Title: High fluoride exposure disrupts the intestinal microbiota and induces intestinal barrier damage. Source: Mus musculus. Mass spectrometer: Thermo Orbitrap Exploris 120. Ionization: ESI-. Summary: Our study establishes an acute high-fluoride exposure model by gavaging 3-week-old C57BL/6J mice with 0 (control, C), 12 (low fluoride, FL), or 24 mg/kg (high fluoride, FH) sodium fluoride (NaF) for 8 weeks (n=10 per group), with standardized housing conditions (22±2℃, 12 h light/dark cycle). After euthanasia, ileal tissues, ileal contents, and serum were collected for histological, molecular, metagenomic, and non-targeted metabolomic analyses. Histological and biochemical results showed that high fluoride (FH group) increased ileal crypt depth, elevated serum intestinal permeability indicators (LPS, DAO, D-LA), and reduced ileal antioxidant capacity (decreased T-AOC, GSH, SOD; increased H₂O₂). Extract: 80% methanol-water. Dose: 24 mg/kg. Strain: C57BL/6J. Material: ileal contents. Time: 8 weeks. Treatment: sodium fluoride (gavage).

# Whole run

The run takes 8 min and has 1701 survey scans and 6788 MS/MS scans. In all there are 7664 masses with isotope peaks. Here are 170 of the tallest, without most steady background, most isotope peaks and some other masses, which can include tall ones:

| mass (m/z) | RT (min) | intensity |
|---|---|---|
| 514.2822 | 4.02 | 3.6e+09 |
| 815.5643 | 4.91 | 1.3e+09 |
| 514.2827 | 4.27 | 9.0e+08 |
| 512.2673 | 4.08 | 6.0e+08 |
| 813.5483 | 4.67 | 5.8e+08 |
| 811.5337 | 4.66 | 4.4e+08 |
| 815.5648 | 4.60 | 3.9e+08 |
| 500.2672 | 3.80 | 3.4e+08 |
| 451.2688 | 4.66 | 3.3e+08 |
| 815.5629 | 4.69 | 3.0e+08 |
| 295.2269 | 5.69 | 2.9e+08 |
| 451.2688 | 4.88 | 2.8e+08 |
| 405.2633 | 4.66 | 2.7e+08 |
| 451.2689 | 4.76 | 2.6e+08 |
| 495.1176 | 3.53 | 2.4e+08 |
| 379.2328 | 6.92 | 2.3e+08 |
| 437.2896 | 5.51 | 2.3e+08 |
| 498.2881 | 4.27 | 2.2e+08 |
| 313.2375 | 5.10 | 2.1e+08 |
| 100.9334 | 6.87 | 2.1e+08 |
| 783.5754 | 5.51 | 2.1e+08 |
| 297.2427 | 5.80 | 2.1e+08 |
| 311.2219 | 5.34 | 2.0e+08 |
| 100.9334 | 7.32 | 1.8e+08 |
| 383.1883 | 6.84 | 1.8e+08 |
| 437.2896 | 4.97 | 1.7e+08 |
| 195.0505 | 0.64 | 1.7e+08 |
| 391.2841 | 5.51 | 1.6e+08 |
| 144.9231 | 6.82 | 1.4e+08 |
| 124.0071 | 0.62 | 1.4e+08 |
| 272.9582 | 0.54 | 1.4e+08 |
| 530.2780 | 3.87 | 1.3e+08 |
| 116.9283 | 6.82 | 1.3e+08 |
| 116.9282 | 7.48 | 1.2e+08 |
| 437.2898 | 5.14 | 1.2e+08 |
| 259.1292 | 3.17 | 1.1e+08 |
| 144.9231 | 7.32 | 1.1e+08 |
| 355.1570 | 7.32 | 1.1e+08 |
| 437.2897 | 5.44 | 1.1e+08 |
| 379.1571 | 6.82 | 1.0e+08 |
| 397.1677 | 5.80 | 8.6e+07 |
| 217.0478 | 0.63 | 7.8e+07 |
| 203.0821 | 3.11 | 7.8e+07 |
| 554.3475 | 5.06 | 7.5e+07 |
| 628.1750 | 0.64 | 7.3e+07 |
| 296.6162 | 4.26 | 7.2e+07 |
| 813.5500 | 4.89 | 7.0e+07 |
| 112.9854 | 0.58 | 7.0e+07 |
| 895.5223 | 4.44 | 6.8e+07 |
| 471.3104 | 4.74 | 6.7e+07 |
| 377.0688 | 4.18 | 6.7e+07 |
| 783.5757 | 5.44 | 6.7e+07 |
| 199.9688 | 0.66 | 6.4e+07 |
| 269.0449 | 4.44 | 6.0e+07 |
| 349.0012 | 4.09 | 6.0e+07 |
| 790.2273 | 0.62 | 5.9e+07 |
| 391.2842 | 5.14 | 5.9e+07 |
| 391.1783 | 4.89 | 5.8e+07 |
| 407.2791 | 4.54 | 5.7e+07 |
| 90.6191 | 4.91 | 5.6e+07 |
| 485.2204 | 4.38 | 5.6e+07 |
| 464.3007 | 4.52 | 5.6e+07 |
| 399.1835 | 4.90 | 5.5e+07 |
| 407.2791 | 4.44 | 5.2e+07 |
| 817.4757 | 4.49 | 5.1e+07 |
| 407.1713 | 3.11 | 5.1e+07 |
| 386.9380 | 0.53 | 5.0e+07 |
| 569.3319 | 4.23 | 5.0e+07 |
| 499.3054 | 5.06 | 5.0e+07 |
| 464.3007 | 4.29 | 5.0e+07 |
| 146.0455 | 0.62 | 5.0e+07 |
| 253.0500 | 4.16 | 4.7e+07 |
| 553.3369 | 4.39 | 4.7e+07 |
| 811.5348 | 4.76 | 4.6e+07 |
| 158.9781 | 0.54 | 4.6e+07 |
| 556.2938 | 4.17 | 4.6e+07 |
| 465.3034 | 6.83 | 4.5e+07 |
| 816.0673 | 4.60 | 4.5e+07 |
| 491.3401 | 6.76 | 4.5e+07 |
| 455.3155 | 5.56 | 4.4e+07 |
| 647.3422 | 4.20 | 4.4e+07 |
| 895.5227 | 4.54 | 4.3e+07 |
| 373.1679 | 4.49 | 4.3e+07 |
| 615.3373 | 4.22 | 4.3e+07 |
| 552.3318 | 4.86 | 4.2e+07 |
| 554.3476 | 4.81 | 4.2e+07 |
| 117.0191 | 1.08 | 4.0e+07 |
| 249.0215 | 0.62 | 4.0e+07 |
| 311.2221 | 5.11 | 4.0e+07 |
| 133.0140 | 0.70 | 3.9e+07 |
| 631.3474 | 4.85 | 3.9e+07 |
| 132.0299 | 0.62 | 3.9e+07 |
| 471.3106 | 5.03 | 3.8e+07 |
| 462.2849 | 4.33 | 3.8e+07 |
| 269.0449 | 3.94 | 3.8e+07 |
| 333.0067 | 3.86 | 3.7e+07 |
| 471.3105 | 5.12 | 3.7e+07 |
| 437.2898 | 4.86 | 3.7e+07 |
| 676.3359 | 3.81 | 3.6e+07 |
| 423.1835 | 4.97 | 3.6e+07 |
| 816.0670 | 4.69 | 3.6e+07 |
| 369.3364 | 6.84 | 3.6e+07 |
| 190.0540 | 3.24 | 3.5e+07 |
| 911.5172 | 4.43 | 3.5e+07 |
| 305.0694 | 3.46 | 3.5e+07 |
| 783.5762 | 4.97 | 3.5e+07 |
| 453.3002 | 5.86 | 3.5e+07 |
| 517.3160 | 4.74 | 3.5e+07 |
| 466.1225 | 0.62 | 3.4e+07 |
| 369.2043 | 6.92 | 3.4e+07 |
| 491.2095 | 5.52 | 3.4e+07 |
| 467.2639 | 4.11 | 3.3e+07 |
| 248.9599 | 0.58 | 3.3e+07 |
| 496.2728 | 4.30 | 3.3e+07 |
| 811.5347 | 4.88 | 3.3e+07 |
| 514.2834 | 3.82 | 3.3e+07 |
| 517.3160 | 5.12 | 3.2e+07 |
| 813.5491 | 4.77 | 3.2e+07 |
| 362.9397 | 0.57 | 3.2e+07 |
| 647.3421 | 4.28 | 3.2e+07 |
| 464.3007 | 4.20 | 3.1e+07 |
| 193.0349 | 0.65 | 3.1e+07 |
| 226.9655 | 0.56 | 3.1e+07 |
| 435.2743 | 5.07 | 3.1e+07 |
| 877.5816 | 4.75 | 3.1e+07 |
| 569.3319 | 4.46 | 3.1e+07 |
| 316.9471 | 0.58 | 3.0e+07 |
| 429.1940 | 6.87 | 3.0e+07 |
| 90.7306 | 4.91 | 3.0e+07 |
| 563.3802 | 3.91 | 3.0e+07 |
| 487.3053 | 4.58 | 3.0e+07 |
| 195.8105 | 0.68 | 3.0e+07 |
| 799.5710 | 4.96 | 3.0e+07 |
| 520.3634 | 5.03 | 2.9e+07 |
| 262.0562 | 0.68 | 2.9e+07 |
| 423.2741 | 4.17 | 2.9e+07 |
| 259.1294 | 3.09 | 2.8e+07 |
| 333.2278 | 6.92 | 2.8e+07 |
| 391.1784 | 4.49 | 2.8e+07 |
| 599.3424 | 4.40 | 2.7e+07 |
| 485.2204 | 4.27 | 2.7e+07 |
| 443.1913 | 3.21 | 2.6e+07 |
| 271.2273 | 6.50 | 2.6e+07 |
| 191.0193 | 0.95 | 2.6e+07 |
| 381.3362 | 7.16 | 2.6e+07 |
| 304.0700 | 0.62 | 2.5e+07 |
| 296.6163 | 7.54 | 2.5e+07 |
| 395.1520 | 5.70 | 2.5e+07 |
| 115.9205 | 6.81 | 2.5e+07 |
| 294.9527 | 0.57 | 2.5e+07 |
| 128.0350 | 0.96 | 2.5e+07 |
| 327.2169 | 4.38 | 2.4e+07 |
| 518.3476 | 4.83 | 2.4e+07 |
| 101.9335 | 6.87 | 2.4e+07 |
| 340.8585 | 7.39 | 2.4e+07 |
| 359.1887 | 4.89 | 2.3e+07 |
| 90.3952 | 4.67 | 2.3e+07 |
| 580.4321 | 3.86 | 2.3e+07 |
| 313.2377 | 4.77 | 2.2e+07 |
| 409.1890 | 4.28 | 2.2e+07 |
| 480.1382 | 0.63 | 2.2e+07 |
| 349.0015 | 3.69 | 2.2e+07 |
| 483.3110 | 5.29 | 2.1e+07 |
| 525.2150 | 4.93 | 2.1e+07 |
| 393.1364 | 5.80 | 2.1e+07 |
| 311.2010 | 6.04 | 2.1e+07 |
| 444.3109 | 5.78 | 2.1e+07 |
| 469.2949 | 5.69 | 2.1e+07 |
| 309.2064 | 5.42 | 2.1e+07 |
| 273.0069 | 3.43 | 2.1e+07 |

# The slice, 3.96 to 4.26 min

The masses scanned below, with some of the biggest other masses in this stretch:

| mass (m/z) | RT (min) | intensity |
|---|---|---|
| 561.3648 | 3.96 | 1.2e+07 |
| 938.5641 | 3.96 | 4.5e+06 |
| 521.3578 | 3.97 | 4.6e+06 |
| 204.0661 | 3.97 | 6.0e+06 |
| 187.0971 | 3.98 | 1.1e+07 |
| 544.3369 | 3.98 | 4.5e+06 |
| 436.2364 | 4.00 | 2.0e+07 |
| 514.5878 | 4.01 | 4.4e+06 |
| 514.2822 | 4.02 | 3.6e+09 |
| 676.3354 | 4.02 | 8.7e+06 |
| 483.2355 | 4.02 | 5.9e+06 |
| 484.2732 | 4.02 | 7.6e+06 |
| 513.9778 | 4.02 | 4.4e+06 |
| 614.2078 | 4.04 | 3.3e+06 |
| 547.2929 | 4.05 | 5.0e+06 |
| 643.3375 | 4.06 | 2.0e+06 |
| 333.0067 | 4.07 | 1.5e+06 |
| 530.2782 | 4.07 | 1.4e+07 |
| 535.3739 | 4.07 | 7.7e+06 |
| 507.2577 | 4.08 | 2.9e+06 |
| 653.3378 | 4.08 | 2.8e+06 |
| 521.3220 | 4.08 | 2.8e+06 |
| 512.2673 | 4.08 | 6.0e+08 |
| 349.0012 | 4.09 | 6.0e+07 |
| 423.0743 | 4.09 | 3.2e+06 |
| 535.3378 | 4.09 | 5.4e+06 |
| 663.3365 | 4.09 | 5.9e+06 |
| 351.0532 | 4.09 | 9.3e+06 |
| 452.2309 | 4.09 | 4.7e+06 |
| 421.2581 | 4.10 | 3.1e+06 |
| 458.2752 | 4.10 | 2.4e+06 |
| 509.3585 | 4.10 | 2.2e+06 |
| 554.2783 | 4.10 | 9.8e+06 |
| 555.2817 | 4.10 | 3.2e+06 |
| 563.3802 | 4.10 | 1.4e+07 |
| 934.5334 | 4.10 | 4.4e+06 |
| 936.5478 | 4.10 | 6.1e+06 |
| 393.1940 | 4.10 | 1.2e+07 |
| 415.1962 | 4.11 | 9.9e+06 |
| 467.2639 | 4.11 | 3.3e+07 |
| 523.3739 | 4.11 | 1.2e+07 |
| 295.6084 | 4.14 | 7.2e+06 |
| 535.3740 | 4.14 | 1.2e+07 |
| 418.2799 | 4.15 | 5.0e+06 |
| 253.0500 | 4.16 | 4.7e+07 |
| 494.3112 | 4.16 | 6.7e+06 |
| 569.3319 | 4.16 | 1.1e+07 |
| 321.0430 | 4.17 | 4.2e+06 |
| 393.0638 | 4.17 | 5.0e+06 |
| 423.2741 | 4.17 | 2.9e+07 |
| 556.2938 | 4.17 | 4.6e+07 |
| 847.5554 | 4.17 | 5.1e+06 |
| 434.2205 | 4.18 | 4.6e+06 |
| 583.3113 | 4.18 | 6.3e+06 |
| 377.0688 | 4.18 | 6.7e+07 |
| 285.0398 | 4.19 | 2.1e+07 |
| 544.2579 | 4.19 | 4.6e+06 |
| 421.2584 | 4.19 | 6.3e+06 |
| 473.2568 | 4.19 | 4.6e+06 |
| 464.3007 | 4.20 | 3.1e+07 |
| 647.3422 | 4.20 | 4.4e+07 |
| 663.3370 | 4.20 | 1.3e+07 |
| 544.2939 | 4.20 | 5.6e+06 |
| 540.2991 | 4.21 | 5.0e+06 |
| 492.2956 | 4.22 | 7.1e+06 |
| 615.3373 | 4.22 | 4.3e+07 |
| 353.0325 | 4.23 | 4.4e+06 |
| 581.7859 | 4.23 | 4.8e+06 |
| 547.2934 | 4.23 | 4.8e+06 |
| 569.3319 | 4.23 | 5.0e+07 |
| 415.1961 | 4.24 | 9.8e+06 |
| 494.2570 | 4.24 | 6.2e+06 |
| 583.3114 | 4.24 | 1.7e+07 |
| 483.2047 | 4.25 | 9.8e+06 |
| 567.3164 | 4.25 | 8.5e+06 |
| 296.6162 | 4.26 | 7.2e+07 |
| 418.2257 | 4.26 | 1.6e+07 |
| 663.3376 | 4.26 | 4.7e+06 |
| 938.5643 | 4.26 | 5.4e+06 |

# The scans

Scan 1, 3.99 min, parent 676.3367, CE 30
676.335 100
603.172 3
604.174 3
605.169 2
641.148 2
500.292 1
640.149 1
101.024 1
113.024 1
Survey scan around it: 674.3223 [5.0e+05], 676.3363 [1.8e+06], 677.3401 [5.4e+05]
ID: By mass alone: 113.024 C5H5O3-, 101.024 C4H5O3-. Formula: undetermined. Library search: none.

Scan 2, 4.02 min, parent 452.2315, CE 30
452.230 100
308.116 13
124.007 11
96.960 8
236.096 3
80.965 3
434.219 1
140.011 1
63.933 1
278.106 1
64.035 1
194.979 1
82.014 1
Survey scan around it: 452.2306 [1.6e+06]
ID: Formula candidates: C20H38NO8S- 0.61. Top candidate: [M-H]- of C20H39NO8S. Under C20H38NO8S-: fragments: 308.116 C12H22NO6S-, 278.106 C11H20NO5S-, 236.096 C9H18NO4S-, 124.007 C2H6NO3S-, 96.960 HO4S-, 80.965 HO3S-. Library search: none.

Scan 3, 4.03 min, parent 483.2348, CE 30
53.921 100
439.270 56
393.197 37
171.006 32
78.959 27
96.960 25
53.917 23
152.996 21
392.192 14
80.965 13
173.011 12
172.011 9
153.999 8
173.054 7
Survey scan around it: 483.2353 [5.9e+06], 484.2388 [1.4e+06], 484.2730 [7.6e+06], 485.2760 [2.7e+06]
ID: Best ion formula, uncertain: C21H40O10P-. This scan alone may not settle the call. Much of the strong signal is not assigned to this ion.

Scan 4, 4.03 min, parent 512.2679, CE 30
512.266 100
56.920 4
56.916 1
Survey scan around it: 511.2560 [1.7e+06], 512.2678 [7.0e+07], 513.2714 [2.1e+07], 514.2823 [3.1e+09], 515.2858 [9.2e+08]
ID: Best ion formula, uncertain: C26H42NO7S-. This ion alone may not settle the call.

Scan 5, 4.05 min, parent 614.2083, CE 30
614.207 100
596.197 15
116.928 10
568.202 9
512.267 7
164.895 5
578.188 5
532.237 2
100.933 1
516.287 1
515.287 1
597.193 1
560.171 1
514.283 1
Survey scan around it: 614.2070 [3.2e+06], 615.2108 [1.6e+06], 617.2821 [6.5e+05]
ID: Mass differences fit H2O to 596.197, 2 H2O to 578.188, CH2O2 to 568.202. Formula: undetermined. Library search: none.

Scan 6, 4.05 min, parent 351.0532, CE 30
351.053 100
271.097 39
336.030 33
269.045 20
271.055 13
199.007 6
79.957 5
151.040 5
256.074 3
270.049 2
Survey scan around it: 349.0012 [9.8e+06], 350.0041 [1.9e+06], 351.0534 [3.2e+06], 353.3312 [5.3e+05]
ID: C16H15O7S-; most likely C16H16O7S as [M-H]-. No structure assigned.
Assigned peaks: m/z 351.053 C16H15O7S- (precursor); m/z 336.030 C15H12O7S-•; m/z 271.097 C16H15O4- (SO3 lost); m/z 269.045 C15H9O5-; m/z 199.007 C8H7O4S- (C8H8O3 lost); m/z 151.040 C8H7O3-

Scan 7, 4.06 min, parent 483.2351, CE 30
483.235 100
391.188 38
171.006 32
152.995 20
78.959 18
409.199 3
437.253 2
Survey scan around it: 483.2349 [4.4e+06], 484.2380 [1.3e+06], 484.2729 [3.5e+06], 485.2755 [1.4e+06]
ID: C21H40O10P-; most likely C21H41O10P as [M-H]-. No structure assigned. Likely class: Glycerophospholipids.
Assigned peaks: m/z 483.235 C21H40O10P- (precursor); m/z 409.199 C18H34O8P- (C3H6O2 lost); m/z 391.188 C18H32O7P- (C3H8O3 lost); m/z 171.006 C3H8O6P-; m/z 152.995 C3H6O5P-; m/z 78.959 O3P-

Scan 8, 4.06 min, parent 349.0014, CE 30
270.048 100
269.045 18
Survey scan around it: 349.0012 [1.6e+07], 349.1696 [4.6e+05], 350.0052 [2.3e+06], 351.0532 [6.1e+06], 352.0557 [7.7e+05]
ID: Best ion formula, uncertain: C15H9O8S-. Much of the strong signal is not assigned to this ion.

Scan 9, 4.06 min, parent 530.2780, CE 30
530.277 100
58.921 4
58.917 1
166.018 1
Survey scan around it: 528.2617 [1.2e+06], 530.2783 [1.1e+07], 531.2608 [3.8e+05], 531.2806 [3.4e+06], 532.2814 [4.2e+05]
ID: Best ion formula, uncertain: C26H44NO8S-. This scan alone may not settle the call.

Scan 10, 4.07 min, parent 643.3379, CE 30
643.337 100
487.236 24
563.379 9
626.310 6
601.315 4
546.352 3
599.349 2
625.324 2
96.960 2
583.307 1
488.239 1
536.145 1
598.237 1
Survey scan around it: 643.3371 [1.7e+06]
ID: Mass differences fit NH3 to 626.310. Formula candidates: C30H51N4O9S- 0.17. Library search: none.

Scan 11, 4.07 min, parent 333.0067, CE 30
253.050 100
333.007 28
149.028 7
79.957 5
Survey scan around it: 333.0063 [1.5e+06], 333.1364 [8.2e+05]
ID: C15H9O7S-; most likely C15H10O7S as [M-H]-. No structure assigned.
Structure candidates for C15H10O7S [M-H]-, most likely first: 0.10 Daidzein 4'-sulfate, O=c1c(-c2ccc(OS(=O)(=O)O)cc2)coc2cc(O)ccc12; 0.03 [3-(4-hydroxyphenyl)-4-oxochromen-7-yl] hydrogen sulfate, O=c1c(-c2ccc(O)cc2)coc2cc(OS(=O)(=O)O)ccc12; 0.87 not listed
Assigned peaks: m/z 333.007 C15H9O7S- (precursor); m/z 253.050 C15H9O4- (SO3 lost)

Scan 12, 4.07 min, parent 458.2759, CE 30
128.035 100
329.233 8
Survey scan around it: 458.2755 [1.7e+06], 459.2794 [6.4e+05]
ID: C23H40NO8-; most likely C23H41NO8 as [M-H]-. No structure assigned. Likely class: Carboxylic acids and derivatives.
Assigned peaks: m/z 329.233 C18H33O5- (C5H7NO3 lost); m/z 128.035 C5H6NO3-

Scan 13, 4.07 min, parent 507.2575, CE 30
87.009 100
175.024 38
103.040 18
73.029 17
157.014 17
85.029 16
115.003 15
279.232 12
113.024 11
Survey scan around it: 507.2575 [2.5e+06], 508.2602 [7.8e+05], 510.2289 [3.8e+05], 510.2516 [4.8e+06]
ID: C27H39O9-; most likely C27H40O9 as [M-H]-. No structure assigned. This scan alone may not settle the call.
Assigned peaks: m/z 279.232 C18H31O2-; m/z 175.024 C6H7O6-; m/z 157.014 C6H5O5-; m/z 115.003 C4H3O4-; m/z 113.024 C5H5O3-; m/z 103.040 C4H7O3-; m/z 87.009 C3H3O3-; m/z 85.029 C4H5O2-; m/z 73.029 C3H5O2-

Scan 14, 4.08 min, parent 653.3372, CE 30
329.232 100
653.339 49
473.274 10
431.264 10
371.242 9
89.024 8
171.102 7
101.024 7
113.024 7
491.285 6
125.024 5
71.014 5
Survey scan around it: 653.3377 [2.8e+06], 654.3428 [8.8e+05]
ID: C30H53O15-; most likely C30H54O15 as [M-H]-. No structure assigned.
Assigned peaks: m/z 653.339 C30H53O15- (precursor); m/z 491.285 C24H43O10- (C6H10O5 lost); m/z 473.274 C24H41O9- (C6H12O6 lost); m/z 431.264 C22H39O8-; m/z 329.232 C18H33O5-; m/z 171.102 C9H15O3-; m/z 125.024 C6H5O3-; m/z 113.024 C5H5O3-; m/z 101.024 C4H5O3-; m/z 89.024 C3H5O3-; m/z 71.014 C3H3O2-

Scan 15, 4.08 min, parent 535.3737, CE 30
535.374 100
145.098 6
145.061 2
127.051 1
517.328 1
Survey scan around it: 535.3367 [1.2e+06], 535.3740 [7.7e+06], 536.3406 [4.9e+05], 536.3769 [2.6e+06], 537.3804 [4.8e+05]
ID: Composition C30H51N2O6-; not identified further. Likely class: Steroids and steroid derivatives.
Assigned peaks: m/z 535.374 C30H51N2O6- (precursor); m/z 145.098 C6H13N2O2-; m/z 145.061 C5H9N2O3-; m/z 127.051 C5H7N2O2-

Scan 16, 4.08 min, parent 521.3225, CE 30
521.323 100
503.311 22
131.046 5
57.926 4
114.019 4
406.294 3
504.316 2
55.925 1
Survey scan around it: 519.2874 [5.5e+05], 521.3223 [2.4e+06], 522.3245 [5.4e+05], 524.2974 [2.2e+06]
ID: [M-H]- of C28H46N2O7; probably Asn-CA, CC(CCC(=O)NC(CC(N)=O)C(=O)O)C1CCC2C3C(O)CC4CC(O)CCC4(C)C3CC(O)C12C or a near isomer. Likely class: Steroids and steroid derivatives.
Assigned peaks: m/z 521.323 C28H45N2O7- (precursor); m/z 503.311 C28H43N2O6- (H2O lost); m/z 131.046 C4H7N2O3-; m/z 114.019 C4H4NO3-

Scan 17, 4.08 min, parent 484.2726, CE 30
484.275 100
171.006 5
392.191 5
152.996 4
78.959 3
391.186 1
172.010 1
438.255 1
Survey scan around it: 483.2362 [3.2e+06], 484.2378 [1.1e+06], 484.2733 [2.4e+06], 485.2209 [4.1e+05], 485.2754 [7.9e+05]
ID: Best ion formula, uncertain: C25H42NO6S-. This ion alone may not settle the call.

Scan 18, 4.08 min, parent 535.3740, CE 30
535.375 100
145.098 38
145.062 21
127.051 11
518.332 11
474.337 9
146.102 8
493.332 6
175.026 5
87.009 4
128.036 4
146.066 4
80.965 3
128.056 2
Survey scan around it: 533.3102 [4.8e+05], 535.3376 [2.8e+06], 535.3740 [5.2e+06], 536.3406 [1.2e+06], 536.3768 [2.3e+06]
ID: Composition C30H51N2O6-; not identified further.
Assigned peaks: m/z 535.375 C30H51N2O6- (precursor); m/z 175.026 C9H5NO3-•; m/z 145.098 C6H13N2O2-; m/z 145.062 C5H9N2O3-; m/z 128.036 C5H6NO3-; m/z 127.051 C5H7N2O2-; m/z 87.009 C3H3O3-

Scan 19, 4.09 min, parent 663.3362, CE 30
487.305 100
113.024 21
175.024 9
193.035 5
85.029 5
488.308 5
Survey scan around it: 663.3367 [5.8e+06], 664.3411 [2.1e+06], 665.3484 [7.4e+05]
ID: C35H51O12-; most likely C35H52O12 as [M-H]-. No structure assigned.
Assigned peaks: m/z 487.305 C29H43O6- (C6H8O6 lost); m/z 193.035 C6H9O7-; m/z 175.024 C6H7O6-; m/z 113.024 C5H5O3-; m/z 85.029 C4H5O2-

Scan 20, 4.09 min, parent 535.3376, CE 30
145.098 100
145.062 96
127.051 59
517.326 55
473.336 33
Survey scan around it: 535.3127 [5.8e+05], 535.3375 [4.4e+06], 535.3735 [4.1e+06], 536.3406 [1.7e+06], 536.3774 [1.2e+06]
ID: [M-H]- of C29H48N2O7; probably Gln-CA, CC(CCC(=O)NC(CCC(N)=O)C(=O)O)C1CCC2C3C(O)CC4CC(O)CCC4(C)C3CC(O)C12C or a near isomer. Likely class: Steroids and steroid derivatives. The spectrum may be mixed.
Assigned peaks: m/z 517.326 C29H45N2O6- (H2O lost); m/z 473.336 C28H45N2O4- (CH2O3 lost); m/z 145.098 C6H13N2O2-; m/z 145.062 C5H9N2O3-; m/z 127.051 C5H7N2O2-

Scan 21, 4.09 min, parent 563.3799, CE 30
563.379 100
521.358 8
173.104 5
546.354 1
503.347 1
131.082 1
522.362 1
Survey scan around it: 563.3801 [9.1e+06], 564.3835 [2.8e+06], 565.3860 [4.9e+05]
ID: Composition C30H51N4O6-; not identified further. Likely class: Steroids and steroid derivatives.
Assigned peaks: m/z 563.379 C30H51N4O6- (precursor); m/z 546.354 C30H48N3O6- (NH3 lost); m/z 521.358 C29H49N2O6- (CH2N2 lost); m/z 503.347 C29H47N2O5- (CH4N2O lost); m/z 173.104 C6H13N4O2-; m/z 131.082 C5H11N2O2-

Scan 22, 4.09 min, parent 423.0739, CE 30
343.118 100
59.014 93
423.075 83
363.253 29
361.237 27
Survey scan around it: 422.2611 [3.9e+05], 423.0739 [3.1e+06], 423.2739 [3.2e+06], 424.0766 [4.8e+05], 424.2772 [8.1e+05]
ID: Best ion formula, uncertain: C19H19O9S-. This ion alone may not settle the call. The spectrum may be mixed.
Assigned peaks: m/z 423.075 C19H19O9S- (precursor); m/z 343.118 C19H19O6- (SO3 lost); m/z 59.014 C2H3O2-

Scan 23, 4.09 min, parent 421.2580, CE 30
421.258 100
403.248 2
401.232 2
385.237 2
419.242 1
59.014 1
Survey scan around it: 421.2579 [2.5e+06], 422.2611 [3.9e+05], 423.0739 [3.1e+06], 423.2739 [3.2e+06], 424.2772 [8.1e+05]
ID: Composition C24H37O6-; not identified further. This scan alone may not settle the call.
Assigned peaks: m/z 421.258 C24H37O6- (precursor); m/z 403.248 C24H35O5- (H2O lost); m/z 385.237 C24H33O4- (2 H2O lost); m/z 59.014 C2H3O2-

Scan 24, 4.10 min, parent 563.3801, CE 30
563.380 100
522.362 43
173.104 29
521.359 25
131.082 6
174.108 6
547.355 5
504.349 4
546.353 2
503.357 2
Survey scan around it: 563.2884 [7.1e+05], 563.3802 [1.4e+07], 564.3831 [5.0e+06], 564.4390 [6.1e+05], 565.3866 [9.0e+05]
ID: Composition C30H51N4O6-; not identified further. Likely class: Steroids and steroid derivatives.
Assigned peaks: m/z 563.380 C30H51N4O6- (precursor); m/z 546.353 C30H48N3O6- (NH3 lost); m/z 521.359 C29H49N2O6- (CH2N2 lost); m/z 173.104 C6H13N4O2-; m/z 131.082 C5H11N2O2-

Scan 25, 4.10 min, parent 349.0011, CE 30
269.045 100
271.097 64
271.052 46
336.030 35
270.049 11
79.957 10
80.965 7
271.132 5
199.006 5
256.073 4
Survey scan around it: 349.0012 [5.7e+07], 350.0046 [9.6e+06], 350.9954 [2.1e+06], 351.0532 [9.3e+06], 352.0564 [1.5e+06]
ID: C15H9O8S-; most likely C15H10O8S as [M-H]-. No structure assigned. Much of the strong signal is not assigned to this ion.

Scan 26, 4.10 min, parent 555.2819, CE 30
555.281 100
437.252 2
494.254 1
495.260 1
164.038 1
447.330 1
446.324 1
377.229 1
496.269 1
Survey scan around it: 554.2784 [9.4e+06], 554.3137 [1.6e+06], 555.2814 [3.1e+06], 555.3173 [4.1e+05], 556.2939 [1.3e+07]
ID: Best ion formula, uncertain: C28H44ClN2O7-. This ion alone may not settle the call.

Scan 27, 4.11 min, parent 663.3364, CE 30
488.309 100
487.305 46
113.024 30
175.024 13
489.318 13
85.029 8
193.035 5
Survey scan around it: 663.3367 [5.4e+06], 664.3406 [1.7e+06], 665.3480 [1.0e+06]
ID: C35H51O12-; most likely C35H52O12 as [M-H]-. No structure assigned.

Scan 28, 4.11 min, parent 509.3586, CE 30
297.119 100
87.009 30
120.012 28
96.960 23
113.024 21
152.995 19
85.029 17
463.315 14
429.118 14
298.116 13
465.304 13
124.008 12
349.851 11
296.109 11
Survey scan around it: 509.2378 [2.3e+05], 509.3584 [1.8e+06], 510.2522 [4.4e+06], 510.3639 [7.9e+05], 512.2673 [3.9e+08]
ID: By mass alone: 113.024 C5H5O3-, 87.009 C3H3O3-, 85.029 C4H5O2-. Formula: undetermined. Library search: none.

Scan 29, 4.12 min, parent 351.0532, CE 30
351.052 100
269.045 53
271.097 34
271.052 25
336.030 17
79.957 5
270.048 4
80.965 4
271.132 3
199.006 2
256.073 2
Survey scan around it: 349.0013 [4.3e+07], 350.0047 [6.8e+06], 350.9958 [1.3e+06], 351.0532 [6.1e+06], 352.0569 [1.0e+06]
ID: C16H15O7S-; most likely C16H16O7S as [M-H]-. No structure assigned.
Assigned peaks: m/z 351.052 C16H15O7S- (precursor); m/z 336.030 C15H12O7S-•; m/z 271.097 C16H15O4- (SO3 lost); m/z 269.045 C15H9O5-; m/z 199.006 C8H7O4S- (C8H8O3 lost); m/z 80.965 HO3S-

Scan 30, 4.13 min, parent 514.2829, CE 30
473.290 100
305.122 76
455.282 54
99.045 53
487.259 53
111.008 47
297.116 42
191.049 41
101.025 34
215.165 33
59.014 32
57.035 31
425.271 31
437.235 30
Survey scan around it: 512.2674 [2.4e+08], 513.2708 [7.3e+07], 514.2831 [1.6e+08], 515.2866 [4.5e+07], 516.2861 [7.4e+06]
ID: Best ion formula, uncertain: C26H44NO7S-. This scan alone may not settle the call.
Assigned peaks: m/z 487.259 C24H41NO7S-•; m/z 455.282 C25H43O5S- (CHNO2 lost); m/z 437.235 C24H37O5S- (C2H7NO2 lost); m/z 297.116 C15H21O4S-; m/z 215.165 C12H23O3-; m/z 111.008 C5H3O3-; m/z 101.025 C4H5O3-; m/z 99.045 C5H7O2-; m/z 59.014 C2H3O2-; m/z 57.035 C3H5O-

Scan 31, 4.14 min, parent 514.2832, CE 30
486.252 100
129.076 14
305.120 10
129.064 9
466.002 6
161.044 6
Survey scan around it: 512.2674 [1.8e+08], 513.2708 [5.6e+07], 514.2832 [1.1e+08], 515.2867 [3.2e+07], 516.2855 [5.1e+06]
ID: Best ion formula, uncertain: C26H44NO7S-. This scan alone may not settle the call.
Assigned peaks: m/z 486.252 C24H40NO7S- (C2H4 lost); m/z 161.044 C6H9O5-

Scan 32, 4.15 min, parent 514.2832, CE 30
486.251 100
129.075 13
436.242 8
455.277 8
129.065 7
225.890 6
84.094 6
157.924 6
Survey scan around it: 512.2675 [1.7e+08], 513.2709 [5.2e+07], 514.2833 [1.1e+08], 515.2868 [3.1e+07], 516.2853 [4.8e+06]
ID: Best ion formula, uncertain: C26H44NO7S-. This scan alone may not settle the call.
Assigned peaks: m/z 486.251 C24H40NO7S- (C2H4 lost)

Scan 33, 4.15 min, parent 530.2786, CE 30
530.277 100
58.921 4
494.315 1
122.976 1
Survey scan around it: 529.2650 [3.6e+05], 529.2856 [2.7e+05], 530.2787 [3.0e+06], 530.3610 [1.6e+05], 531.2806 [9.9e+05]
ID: Best ion formula, uncertain: C26H44NO8S-. This scan alone may not settle the call.

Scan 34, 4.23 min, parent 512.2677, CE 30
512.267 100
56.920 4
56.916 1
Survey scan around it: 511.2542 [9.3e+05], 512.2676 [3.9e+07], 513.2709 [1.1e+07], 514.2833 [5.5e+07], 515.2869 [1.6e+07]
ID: Best ion formula, uncertain: C26H42NO7S-. This ion alone may not settle the call.

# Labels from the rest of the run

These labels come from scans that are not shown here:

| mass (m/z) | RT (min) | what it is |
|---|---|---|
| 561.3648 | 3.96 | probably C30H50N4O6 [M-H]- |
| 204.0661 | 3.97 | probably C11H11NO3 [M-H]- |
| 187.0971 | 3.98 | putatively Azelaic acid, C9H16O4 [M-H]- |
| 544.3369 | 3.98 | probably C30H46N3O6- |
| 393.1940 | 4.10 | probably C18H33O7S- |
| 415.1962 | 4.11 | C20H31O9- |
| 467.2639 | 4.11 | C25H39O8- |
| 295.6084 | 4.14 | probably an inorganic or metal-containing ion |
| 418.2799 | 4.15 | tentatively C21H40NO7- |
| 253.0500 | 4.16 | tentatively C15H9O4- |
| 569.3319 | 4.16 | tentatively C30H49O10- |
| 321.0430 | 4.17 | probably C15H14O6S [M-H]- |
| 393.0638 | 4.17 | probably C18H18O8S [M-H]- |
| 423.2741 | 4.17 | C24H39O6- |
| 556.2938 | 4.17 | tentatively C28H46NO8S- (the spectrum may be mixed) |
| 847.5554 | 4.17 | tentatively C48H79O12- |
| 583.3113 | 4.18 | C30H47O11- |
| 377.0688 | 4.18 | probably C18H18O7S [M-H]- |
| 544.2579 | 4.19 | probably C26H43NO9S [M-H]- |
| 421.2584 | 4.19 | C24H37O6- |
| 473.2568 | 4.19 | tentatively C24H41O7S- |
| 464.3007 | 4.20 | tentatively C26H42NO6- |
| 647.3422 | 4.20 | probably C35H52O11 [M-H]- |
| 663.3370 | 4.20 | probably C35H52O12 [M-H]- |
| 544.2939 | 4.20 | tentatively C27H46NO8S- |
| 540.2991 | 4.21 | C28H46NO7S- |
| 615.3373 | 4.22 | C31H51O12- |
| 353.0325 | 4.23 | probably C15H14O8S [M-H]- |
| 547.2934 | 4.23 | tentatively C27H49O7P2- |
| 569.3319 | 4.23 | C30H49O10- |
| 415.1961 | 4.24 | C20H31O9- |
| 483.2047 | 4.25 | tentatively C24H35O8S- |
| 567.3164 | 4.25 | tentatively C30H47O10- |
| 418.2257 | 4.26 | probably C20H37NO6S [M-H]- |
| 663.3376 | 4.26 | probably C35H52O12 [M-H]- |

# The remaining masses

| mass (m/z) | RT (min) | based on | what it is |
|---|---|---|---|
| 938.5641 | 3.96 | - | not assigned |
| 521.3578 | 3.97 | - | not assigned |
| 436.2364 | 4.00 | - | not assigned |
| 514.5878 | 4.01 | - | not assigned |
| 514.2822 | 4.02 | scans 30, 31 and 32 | tentatively C26H44NO7S- |
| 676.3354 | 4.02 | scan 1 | not assigned |
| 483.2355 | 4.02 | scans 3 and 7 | probably C21H41O10P [M-H]- |
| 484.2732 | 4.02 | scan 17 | tentatively C25H42NO6S- |
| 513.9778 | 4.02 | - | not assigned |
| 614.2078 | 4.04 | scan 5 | not assigned |
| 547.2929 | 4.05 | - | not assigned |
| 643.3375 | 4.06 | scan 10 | not assigned |
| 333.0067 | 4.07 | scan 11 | probably C15H10O7S [M-H]- |
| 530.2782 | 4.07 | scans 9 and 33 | tentatively C26H44NO8S- |
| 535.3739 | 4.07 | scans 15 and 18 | C30H51N2O6- |
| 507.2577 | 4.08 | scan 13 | probably C27H40O9 [M-H]- |
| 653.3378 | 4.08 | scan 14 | probably C30H54O15 [M-H]- |
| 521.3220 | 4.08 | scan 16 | likely Asn-CA or an isomer, C28H46N2O7 [M-H]- |
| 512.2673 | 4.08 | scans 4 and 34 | tentatively C26H42NO7S- |
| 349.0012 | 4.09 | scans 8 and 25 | probably C15H10O8S [M-H]- (the spectrum may be mixed) |
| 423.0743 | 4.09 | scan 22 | tentatively C19H19O9S- (the spectrum may be mixed) |
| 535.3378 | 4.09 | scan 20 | likely Gln-CA or an isomer, C29H48N2O7 [M-H]- (the spectrum may be mixed) |
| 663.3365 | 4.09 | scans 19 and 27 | probably C35H52O12 [M-H]- |
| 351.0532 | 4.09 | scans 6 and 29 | probably C16H16O7S [M-H]- |
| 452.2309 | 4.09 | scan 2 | not assigned |
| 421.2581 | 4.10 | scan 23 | probably C24H37O6- |
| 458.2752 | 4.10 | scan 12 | probably C23H41NO8 [M-H]- |
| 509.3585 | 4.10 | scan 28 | not assigned |
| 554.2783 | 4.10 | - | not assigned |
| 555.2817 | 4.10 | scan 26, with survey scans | probably an isotope peak of 554.2783, and not the ion that its scan alone suggests |
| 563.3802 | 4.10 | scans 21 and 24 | C30H51N4O6- |
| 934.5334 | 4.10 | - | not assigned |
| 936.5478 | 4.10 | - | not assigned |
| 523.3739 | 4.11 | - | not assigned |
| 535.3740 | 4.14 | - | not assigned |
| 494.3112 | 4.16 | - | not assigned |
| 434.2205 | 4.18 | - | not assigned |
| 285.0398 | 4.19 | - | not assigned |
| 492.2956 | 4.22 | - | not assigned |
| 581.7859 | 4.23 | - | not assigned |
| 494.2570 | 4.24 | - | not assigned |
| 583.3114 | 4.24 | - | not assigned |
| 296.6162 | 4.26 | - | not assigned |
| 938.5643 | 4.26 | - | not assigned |